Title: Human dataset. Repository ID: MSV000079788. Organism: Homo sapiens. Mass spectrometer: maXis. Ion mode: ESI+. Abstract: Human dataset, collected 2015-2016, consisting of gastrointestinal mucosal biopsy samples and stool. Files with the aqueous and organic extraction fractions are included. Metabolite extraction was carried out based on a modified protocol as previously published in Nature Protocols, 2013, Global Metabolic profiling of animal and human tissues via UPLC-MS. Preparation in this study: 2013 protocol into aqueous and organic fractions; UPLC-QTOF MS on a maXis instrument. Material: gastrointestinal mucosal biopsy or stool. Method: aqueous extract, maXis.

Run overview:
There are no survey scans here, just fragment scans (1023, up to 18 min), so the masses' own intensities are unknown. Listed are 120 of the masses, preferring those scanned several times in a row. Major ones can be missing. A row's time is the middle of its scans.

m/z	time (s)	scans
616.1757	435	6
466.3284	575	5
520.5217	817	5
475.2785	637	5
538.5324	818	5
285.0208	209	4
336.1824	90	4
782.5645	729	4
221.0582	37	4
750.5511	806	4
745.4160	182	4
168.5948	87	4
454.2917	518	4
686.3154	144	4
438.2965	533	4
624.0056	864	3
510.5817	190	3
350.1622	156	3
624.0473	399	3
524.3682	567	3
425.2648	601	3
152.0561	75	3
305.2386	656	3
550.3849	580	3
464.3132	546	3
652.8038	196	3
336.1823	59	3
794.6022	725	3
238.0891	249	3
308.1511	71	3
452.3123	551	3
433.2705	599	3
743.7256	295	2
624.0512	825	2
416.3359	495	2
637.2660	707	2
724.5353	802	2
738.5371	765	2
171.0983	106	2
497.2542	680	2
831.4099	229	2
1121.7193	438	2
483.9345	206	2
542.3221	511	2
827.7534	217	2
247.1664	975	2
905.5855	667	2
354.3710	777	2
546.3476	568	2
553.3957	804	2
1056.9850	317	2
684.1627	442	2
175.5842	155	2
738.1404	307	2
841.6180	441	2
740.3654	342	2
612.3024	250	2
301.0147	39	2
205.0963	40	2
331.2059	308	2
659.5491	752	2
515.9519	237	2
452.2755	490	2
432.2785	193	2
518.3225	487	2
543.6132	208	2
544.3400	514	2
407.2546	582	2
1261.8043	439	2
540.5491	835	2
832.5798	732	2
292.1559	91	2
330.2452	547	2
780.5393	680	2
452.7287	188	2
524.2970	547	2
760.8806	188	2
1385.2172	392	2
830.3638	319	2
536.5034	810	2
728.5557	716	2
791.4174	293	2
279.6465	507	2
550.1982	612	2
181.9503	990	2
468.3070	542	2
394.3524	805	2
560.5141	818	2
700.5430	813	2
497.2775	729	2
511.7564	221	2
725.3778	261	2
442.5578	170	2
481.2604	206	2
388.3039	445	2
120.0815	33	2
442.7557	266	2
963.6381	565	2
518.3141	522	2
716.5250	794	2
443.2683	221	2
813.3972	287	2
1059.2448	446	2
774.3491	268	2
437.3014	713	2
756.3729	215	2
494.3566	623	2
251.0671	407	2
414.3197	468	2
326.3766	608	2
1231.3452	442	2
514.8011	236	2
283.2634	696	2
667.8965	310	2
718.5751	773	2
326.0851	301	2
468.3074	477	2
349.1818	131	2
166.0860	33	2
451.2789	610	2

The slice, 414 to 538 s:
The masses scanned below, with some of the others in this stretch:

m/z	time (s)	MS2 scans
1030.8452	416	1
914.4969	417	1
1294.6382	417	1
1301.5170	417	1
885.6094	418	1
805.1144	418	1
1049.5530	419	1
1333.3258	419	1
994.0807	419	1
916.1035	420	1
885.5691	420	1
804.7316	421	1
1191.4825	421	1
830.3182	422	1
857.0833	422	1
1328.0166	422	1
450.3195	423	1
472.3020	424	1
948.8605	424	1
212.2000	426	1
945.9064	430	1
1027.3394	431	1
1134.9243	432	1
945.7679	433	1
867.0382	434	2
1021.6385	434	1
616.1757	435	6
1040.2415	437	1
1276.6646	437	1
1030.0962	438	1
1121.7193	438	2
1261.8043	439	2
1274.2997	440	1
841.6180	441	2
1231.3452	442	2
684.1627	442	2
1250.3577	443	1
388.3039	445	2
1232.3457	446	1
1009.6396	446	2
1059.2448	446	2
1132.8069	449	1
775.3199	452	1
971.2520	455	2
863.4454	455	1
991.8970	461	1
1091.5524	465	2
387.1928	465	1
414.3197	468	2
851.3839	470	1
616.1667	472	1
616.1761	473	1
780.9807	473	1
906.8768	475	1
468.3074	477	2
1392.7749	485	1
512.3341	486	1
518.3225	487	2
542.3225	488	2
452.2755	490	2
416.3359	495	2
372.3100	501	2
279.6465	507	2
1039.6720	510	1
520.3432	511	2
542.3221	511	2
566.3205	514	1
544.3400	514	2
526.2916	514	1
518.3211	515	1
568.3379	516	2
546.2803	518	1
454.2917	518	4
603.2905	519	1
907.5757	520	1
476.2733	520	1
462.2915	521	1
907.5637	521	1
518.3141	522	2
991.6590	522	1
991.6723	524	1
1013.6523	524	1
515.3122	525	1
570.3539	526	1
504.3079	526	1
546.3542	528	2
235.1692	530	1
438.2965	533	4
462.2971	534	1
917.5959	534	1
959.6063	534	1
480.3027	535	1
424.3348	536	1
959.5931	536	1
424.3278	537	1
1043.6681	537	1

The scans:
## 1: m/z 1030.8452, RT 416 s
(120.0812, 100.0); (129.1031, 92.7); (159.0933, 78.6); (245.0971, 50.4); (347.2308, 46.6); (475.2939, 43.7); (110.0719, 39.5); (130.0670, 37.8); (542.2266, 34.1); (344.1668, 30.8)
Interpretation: Unknown.

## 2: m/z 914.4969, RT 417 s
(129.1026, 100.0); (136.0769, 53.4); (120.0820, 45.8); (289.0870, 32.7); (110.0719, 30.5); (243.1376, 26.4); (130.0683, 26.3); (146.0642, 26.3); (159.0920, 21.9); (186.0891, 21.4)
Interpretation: No annotation.

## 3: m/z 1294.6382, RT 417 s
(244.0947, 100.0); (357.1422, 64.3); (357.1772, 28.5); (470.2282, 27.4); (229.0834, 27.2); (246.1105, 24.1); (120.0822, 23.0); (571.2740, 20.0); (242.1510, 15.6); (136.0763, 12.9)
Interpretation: Fragments with one fitting formula: 136.0763 C8H10NO+.

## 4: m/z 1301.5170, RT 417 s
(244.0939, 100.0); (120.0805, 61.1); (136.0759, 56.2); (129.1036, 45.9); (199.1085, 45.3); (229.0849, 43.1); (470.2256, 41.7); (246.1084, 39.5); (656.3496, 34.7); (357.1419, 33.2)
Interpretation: Fragments with one fitting formula: 136.0759 C8H10NO+.

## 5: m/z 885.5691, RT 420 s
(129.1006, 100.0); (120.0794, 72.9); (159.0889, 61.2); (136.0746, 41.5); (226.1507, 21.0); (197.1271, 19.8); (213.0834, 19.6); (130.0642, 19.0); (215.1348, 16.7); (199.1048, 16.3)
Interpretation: Fragments with one fitting formula: 130.0642 C9H8N+.

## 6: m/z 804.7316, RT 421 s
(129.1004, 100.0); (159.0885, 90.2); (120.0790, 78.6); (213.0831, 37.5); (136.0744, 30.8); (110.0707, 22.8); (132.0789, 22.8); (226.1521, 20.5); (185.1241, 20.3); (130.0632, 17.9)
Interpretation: Unassigned.

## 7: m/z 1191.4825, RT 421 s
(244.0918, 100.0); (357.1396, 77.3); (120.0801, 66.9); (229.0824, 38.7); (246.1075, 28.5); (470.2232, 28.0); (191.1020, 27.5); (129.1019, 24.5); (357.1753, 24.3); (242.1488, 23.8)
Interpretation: Unassigned.

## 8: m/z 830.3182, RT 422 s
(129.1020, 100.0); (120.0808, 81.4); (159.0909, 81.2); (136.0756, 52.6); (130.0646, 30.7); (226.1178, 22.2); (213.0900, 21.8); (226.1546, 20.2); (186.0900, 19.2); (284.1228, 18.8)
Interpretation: Fragments with one fitting formula: 159.0909 C10H11N2+, 130.0646 C9H8N+.

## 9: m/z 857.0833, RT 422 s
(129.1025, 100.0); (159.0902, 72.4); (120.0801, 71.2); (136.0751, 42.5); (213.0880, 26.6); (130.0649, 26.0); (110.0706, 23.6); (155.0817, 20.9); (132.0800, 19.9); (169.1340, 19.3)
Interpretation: Fragments with one fitting formula: 169.1340 C9H17N2O+, 132.0800 C9H10N+, 130.0649 C9H8N+.

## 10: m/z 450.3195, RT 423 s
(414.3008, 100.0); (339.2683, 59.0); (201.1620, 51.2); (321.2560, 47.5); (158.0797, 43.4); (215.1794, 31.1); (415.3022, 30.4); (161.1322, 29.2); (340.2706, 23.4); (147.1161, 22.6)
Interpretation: Tentatively Glycoursodeoxycholic acid, CC(CCC(=O)NCC(=O)O)C1CCC2C3C(O)CC4CC(O)CCC4(C)C3CCC12C (C26H43NO5, [M+H]+). Likely class: Steroids and steroid derivatives.
Fragment ions: 147.1161 C11H15+ | 158.0797 C7H12NO3+ | 161.1322 C12H17+ | 201.1620 C15H21+ | 215.1794 C16H23+ | 321.2560 C24H33+ | 339.2683 C24H35O+ | 414.3008 C26H40NO3+ (loss of 2 H2O)
Chance of each structure for C26H43NO5 [M+H]+: Glycoursodeoxycholic acid, CC(CCC(=O)NCC(=O)O)C1CCC2C3C(O)CC4CC(O)CCC4(C)C3CCC12C 67% | glycodeoxycholic acid, CC(CCC(=O)NCC(=O)O)C1CCC2C3CCC4CC(O)CCC4(C)C3CC(O)C12C 3% | not listed 30%

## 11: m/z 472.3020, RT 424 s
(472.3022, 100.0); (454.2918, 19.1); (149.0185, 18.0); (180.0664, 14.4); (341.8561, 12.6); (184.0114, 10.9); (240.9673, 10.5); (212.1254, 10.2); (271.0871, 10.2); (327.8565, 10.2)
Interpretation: Elutes with scan 10, and together they fit one molecule, C26H43NO5, as [M+H]+ there and [M+Na]+ here. So this ion is probably C26H43NNaO5+.

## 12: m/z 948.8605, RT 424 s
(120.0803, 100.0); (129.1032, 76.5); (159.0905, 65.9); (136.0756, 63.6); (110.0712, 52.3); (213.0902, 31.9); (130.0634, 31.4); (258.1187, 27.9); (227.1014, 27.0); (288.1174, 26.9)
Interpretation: Fragments with one fitting formula: 159.0905 C10H11N2+.

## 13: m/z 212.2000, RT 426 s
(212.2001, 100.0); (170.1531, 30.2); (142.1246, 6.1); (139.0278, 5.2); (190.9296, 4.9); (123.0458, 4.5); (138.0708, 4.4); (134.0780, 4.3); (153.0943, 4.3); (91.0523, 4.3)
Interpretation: Likely formula C13H25NO ([M+H]+, ion C13H26NO+).

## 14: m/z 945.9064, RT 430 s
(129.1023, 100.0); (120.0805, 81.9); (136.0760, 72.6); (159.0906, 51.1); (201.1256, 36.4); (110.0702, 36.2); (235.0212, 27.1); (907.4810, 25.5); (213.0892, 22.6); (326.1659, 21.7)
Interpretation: Fragments with one fitting formula: 159.0906 C10H11N2+, 136.0760 C8H10NO+.

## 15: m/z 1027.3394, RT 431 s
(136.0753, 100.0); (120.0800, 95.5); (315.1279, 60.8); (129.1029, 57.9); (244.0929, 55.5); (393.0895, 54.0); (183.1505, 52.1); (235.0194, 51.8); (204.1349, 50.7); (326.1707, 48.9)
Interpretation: Not annotated.

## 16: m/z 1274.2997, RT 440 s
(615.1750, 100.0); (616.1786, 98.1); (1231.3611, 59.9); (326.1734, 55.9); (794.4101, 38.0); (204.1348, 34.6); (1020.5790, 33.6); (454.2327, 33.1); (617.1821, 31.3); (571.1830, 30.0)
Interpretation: Unassigned.

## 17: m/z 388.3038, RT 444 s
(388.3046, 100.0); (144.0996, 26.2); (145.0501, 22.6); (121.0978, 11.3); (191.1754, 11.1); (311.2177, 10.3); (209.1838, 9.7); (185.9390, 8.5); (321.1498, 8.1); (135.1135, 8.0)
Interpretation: Not annotated.

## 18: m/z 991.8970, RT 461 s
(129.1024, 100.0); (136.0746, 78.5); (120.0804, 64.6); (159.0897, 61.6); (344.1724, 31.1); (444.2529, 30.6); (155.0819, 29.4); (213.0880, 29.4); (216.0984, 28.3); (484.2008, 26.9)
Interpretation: No confident match or formula.

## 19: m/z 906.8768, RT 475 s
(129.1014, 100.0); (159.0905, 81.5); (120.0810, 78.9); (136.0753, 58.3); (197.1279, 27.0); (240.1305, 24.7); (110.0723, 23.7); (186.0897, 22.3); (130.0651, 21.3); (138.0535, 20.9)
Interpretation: Fragments with one fitting formula: 159.0905 C10H11N2+, 130.0651 C9H8N+.

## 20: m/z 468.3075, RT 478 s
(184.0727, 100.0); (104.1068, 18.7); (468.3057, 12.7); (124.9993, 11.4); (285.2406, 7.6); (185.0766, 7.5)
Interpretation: Fragments are those of a lysophosphatidylcholine. Mass fits LPC 14:0, C22H46NO7P, as [M+H]+. The spectrum gives chain length, not branching or attachment site.
Fragment ions: 104.1068 C5H14NO+ | 124.9993 C2H6O4P+ | 184.0727 C5H15NO4P+ | 285.2406 C17H33O3+ | 468.3057 precursor

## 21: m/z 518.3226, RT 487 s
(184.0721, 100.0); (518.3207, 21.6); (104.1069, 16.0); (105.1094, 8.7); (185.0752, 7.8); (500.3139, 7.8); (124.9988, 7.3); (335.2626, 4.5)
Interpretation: Lipid: LPC 18:3 (C26H48NO7P, [M+H]+). Double-bond position and branching are not determined.
Fragment ions: 104.1069 C5H14NO+ | 124.9988 C2H6O4P+ | 184.0721 C5H15NO4P+ | 500.3139 C26H47NO6P+ (loss of H2O) | 518.3207 precursor

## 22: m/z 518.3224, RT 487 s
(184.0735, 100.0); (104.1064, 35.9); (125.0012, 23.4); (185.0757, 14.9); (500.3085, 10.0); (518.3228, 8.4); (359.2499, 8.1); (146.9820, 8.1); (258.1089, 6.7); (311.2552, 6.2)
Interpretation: Probably LPC 18:3, C26H48NO7P, as [M+H]+.
Fragment ions: 104.1064 C5H14NO+ | 184.0735 C5H15NO4P+ | 258.1089 C8H21NO6P+ | 311.2552 C19H35O3+ | 518.3228 precursor

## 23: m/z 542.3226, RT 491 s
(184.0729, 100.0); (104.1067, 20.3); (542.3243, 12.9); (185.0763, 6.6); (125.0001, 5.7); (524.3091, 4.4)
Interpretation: Fragments are those of a lysophosphatidylcholine. Mass fits LPC 20:5, C28H48NO7P, as [M+H]+. The chain is known only by its carbons and double bonds.
Fragment ions: 104.1067 C5H14NO+ | 125.0001 C2H6O4P+ | 184.0729 C5H15NO4P+ | 524.3091 C28H47NO6P+ (loss of H2O) | 542.3243 precursor

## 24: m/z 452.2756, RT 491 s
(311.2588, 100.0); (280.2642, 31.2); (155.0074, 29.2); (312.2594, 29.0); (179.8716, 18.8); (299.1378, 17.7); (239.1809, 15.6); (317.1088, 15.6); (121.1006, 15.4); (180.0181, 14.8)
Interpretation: Fragments are those of a lysophosphatidylethanolamine. Mass fits LPE 16:1, C21H42NO7P, as [M+H]+. Double-bond position and branching are not determined.
Fragment ions: 121.1006 C9H13+ | 280.2642 C18H34NO+ | 311.2588 C19H35O3+

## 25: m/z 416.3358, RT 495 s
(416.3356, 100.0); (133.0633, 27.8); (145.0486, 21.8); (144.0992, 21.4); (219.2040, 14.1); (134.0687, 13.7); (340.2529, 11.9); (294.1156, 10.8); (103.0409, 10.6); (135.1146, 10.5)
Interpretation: Tentatively the lipid CAR 16:0;O (C23H45NO5, [M+H]+).

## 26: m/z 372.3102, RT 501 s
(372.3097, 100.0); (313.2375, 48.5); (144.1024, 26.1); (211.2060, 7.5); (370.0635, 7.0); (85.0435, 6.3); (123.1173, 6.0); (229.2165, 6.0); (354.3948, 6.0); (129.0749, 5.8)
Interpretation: Ion formula C21H42NO4+; adduct and structure open.
Fragment ions: 123.1173 C9H15+ | 144.1024 C7H14NO2+ | 211.2060 C14H27O+ | 229.2165 C14H29O2+ | 313.2375 C18H33O4+ (loss of C3H9N) | 372.3097 precursor

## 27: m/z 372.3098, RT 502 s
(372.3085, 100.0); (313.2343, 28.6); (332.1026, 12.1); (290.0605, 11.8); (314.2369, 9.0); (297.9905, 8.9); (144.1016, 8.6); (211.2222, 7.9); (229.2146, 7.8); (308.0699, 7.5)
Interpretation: Tentative composition C21H42NO4+.

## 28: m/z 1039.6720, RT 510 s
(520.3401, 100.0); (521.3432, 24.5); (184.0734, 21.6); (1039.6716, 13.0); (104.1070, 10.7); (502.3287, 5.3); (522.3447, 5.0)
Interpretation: Tentative composition C52H101N2O14P2+. Much of the strong signal is not assigned to this ion.

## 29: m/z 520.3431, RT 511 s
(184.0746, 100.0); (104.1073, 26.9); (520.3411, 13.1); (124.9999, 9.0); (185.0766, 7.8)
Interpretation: Likely formula C26H50NO7P ([M+H]+, ion C26H51NO7P+). Likely class: Glycerophospholipids.
Fragment ions: 104.1073 C5H14NO+ | 124.9999 C2H6O4P+ | 184.0746 C12H10NO+ | 520.3411 precursor

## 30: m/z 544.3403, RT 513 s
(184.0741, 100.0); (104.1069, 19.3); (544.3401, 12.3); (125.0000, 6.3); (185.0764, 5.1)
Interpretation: lysophosphatidylcholine; LPC 20:4; C28H50NO7P; [M+H]+. Double-bond position and branching are not determined.
Fragment ions: 104.1069 C5H14NO+ | 125.0000 C2H6O4P+ | 544.3401 precursor

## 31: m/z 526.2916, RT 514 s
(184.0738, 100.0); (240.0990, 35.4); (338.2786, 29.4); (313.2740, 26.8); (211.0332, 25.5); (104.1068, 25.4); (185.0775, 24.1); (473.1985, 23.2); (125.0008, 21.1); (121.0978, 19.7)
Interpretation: Tentative composition C27H45NO7P+. This scan alone may not settle the call.

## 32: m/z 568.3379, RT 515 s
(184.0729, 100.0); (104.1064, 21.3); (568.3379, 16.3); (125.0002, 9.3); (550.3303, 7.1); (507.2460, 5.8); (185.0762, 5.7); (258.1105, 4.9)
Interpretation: [M+H]+ of LPC 22:6, C30H50NO7P (rule-based lipid annotation). Double-bond position and branching are not determined.
Fragment ions: 104.1064 C5H14NO+ | 125.0002 C2H6O4P+ | 184.0729 C5H15NO4P+ | 550.3303 C30H49NO6P+ (loss of H2O) | 568.3379 precursor

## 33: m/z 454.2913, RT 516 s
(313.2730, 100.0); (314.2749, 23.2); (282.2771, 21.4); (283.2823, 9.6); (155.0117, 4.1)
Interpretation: Lipid: LPE 16:0 (C21H44NO7P, [M+H]+). Branching and the place of the chain on the backbone are not determined.
Fragment ions: 282.2771 C18H36NO+ | 313.2730 C19H37O3+

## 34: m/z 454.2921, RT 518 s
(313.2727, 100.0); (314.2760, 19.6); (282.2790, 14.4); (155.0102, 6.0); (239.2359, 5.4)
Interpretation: Level 3: LPE 16:0 | C21H44NO7P | [M+H]+. The spectrum gives chain length, not branching or attachment site.
Fragment ions: 155.0102 C3H8O5P+ | 239.2359 C16H31O+ | 282.2790 C18H36NO+ | 313.2727 C19H37O3+

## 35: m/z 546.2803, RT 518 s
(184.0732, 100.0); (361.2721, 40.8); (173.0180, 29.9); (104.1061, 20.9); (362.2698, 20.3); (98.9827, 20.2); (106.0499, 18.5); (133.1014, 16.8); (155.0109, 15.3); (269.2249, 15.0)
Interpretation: Fragments with one fitting formula: 133.1014 C10H13+, 106.0499 C3H8NO3+, 104.1061 C5H14NO+.

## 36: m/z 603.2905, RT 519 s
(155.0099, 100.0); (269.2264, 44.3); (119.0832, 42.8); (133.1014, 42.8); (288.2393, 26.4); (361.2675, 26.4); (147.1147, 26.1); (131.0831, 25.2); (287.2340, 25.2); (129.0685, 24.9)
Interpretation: Tentative composition C29H48O11P+. This scan alone may not settle the call.

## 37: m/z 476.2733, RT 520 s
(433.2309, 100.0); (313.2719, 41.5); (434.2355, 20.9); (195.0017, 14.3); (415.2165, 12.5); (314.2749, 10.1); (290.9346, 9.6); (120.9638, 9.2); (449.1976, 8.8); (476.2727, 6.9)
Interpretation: Appears at about the same time as scan 33, and together they fit one molecule, C21H44NO7P, as [M+H]+ there and [M+Na]+ here. Probably LPE 16:0, C21H44NO7P, as [M+Na]+.
Fragment ions: 195.0017 C3H9NaO6P+ | 313.2719 C19H37O3+ | 433.2309 C19H39NaO7P+ (loss of C2H5N) | 476.2727 precursor

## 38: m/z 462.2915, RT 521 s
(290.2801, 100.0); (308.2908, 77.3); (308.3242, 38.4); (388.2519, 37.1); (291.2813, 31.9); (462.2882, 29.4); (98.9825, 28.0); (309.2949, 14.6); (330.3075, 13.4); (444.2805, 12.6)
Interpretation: Losses from the precursor: H2O to 444.2805.

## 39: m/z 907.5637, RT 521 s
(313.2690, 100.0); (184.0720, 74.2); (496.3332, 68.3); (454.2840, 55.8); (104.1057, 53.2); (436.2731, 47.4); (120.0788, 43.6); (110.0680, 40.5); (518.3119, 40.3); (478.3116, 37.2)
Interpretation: Possibly a dimer of the ion at 454.2840. Fragments with one fitting formula: 104.1057 C5H14NO+.

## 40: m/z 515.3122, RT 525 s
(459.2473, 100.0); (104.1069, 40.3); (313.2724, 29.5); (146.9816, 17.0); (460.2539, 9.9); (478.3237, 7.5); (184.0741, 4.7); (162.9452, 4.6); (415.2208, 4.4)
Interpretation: Losses from the precursor: C4H8 to 459.2473. Fragments with one fitting formula: 104.1069 C5H14NO+.

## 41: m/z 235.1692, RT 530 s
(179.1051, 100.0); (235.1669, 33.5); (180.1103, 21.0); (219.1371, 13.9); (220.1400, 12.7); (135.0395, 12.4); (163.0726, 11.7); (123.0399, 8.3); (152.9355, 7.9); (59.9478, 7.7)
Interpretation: Likely formula C15H22O2 ([M+H]+, ion C15H23O2+).
Fragment ions: 179.1051 C11H15O2+ (loss of C4H8) | 219.1371 C14H19O2+ (loss of CH4) | 235.1669 precursor

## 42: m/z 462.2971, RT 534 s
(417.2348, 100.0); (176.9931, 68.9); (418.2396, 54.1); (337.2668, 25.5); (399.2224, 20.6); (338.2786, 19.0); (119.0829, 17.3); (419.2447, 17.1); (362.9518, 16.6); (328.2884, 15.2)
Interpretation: Tentative composition C23H45NO6P+. This ion alone may not settle the call. Much of the strong signal is not assigned to this ion.

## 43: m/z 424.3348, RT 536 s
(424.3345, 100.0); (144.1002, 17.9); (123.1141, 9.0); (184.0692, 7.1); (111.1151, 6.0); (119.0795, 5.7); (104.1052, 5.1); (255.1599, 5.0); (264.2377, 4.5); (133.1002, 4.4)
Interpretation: Fragments with one fitting formula: 133.1002 C10H13+.

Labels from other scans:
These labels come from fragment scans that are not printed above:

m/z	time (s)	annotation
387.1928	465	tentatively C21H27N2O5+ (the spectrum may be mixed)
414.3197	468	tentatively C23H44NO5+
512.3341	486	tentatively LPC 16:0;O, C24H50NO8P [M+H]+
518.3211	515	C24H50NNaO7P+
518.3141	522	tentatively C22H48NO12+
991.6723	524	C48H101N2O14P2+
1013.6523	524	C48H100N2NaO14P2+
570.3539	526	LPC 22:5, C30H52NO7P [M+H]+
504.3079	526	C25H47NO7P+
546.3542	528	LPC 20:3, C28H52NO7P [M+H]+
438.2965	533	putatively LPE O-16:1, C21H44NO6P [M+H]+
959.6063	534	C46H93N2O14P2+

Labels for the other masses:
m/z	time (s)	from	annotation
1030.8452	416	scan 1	unknown
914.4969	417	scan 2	unknown
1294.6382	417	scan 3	unknown
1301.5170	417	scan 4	unknown
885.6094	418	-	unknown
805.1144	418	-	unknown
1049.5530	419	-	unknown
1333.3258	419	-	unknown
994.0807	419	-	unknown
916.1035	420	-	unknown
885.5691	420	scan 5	unknown
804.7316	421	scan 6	unknown
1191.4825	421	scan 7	unknown
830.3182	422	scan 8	unknown
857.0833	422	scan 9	unknown
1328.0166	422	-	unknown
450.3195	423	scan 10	tentatively Glycoursodeoxycholic acid, C26H43NO5 [M+H]+
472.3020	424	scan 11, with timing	probably [M+Na]+ of the molecule that gives 450.3195 (tentatively Glycoursodeoxycholic acid)
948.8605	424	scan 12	unknown
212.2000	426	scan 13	probably C13H25NO [M+H]+
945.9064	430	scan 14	unknown
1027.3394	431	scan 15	unknown
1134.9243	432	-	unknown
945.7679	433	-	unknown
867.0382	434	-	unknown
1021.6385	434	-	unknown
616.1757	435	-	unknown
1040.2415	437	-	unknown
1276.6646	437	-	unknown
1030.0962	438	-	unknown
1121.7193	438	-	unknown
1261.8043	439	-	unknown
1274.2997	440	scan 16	unknown
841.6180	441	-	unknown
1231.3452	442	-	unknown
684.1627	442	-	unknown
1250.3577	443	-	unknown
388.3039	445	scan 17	unknown
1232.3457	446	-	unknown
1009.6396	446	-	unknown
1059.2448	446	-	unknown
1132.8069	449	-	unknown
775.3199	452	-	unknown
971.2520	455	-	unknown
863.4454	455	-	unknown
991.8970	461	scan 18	unknown
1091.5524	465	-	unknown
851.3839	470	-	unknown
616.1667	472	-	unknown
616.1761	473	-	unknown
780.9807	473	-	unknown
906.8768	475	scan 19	unknown
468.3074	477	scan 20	LPC 14:0, C22H46NO7P [M+H]+
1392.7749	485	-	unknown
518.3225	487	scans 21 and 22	LPC 18:3, C26H48NO7P [M+H]+
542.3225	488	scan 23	LPC 20:5, C28H48NO7P [M+H]+
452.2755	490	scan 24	LPE 16:1, C21H42NO7P [M+H]+
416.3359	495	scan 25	tentatively CAR 16:0;O, C23H45NO5 [M+H]+
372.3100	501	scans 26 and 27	C21H42NO4+
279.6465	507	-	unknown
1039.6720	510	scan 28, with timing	probably [2M+H]+ of the molecule that gives 520.3432 (C26H50NO7P)
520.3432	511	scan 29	probably C26H50NO7P [M+H]+
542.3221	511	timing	probably [M+Na]+ of the molecule that gives 520.3432 (C26H50NO7P)
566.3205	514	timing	probably [M+Na]+ of the molecule that gives 544.3400 (LPC 20:4)
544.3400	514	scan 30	LPC 20:4, C28H50NO7P [M+H]+
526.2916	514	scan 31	tentatively C27H45NO7P+
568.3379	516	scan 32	LPC 22:6, C30H50NO7P [M+H]+
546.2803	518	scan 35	unknown
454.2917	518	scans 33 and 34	LPE 16:0, C21H44NO7P [M+H]+
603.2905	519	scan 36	tentatively C29H48O11P+
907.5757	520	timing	probably [2M+H]+ of the molecule that gives 454.2917 (LPE 16:0)
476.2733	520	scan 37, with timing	probably [M+Na]+ of the molecule that gives 454.2917 (LPE 16:0)
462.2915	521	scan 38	unknown
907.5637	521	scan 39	unknown
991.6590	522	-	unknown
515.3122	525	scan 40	unknown
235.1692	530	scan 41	probably C15H22O2 [M+H]+
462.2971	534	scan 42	tentatively C23H45NO6P+ (the spectrum may be mixed)
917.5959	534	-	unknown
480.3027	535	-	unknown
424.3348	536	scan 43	unknown
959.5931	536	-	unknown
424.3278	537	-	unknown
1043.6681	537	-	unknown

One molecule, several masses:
- At 423 s, 2 masses probably come from one molecule, tentatively Glycoursodeoxycholic acid (C26H43NO5): 450.3195 [M+H]+ and 472.3020 [M+Na]+.
- At 511 s, 3 masses probably come from one molecule, C26H50NO7P: 520.3432 [M+H]+, 542.3221 [M+Na]+ and 1039.6720 [2M+H]+.
- At 514 s, 2 masses probably come from one molecule, LPC 20:4 (C28H50NO7P): 544.3400 [M+H]+ and 566.3205 [M+Na]+.
- At 518 s, 3 masses probably come from one molecule, LPE 16:0 (C21H44NO7P): 454.2917 [M+H]+, 476.2733 [M+Na]+ and 907.5757 [2M+H]+.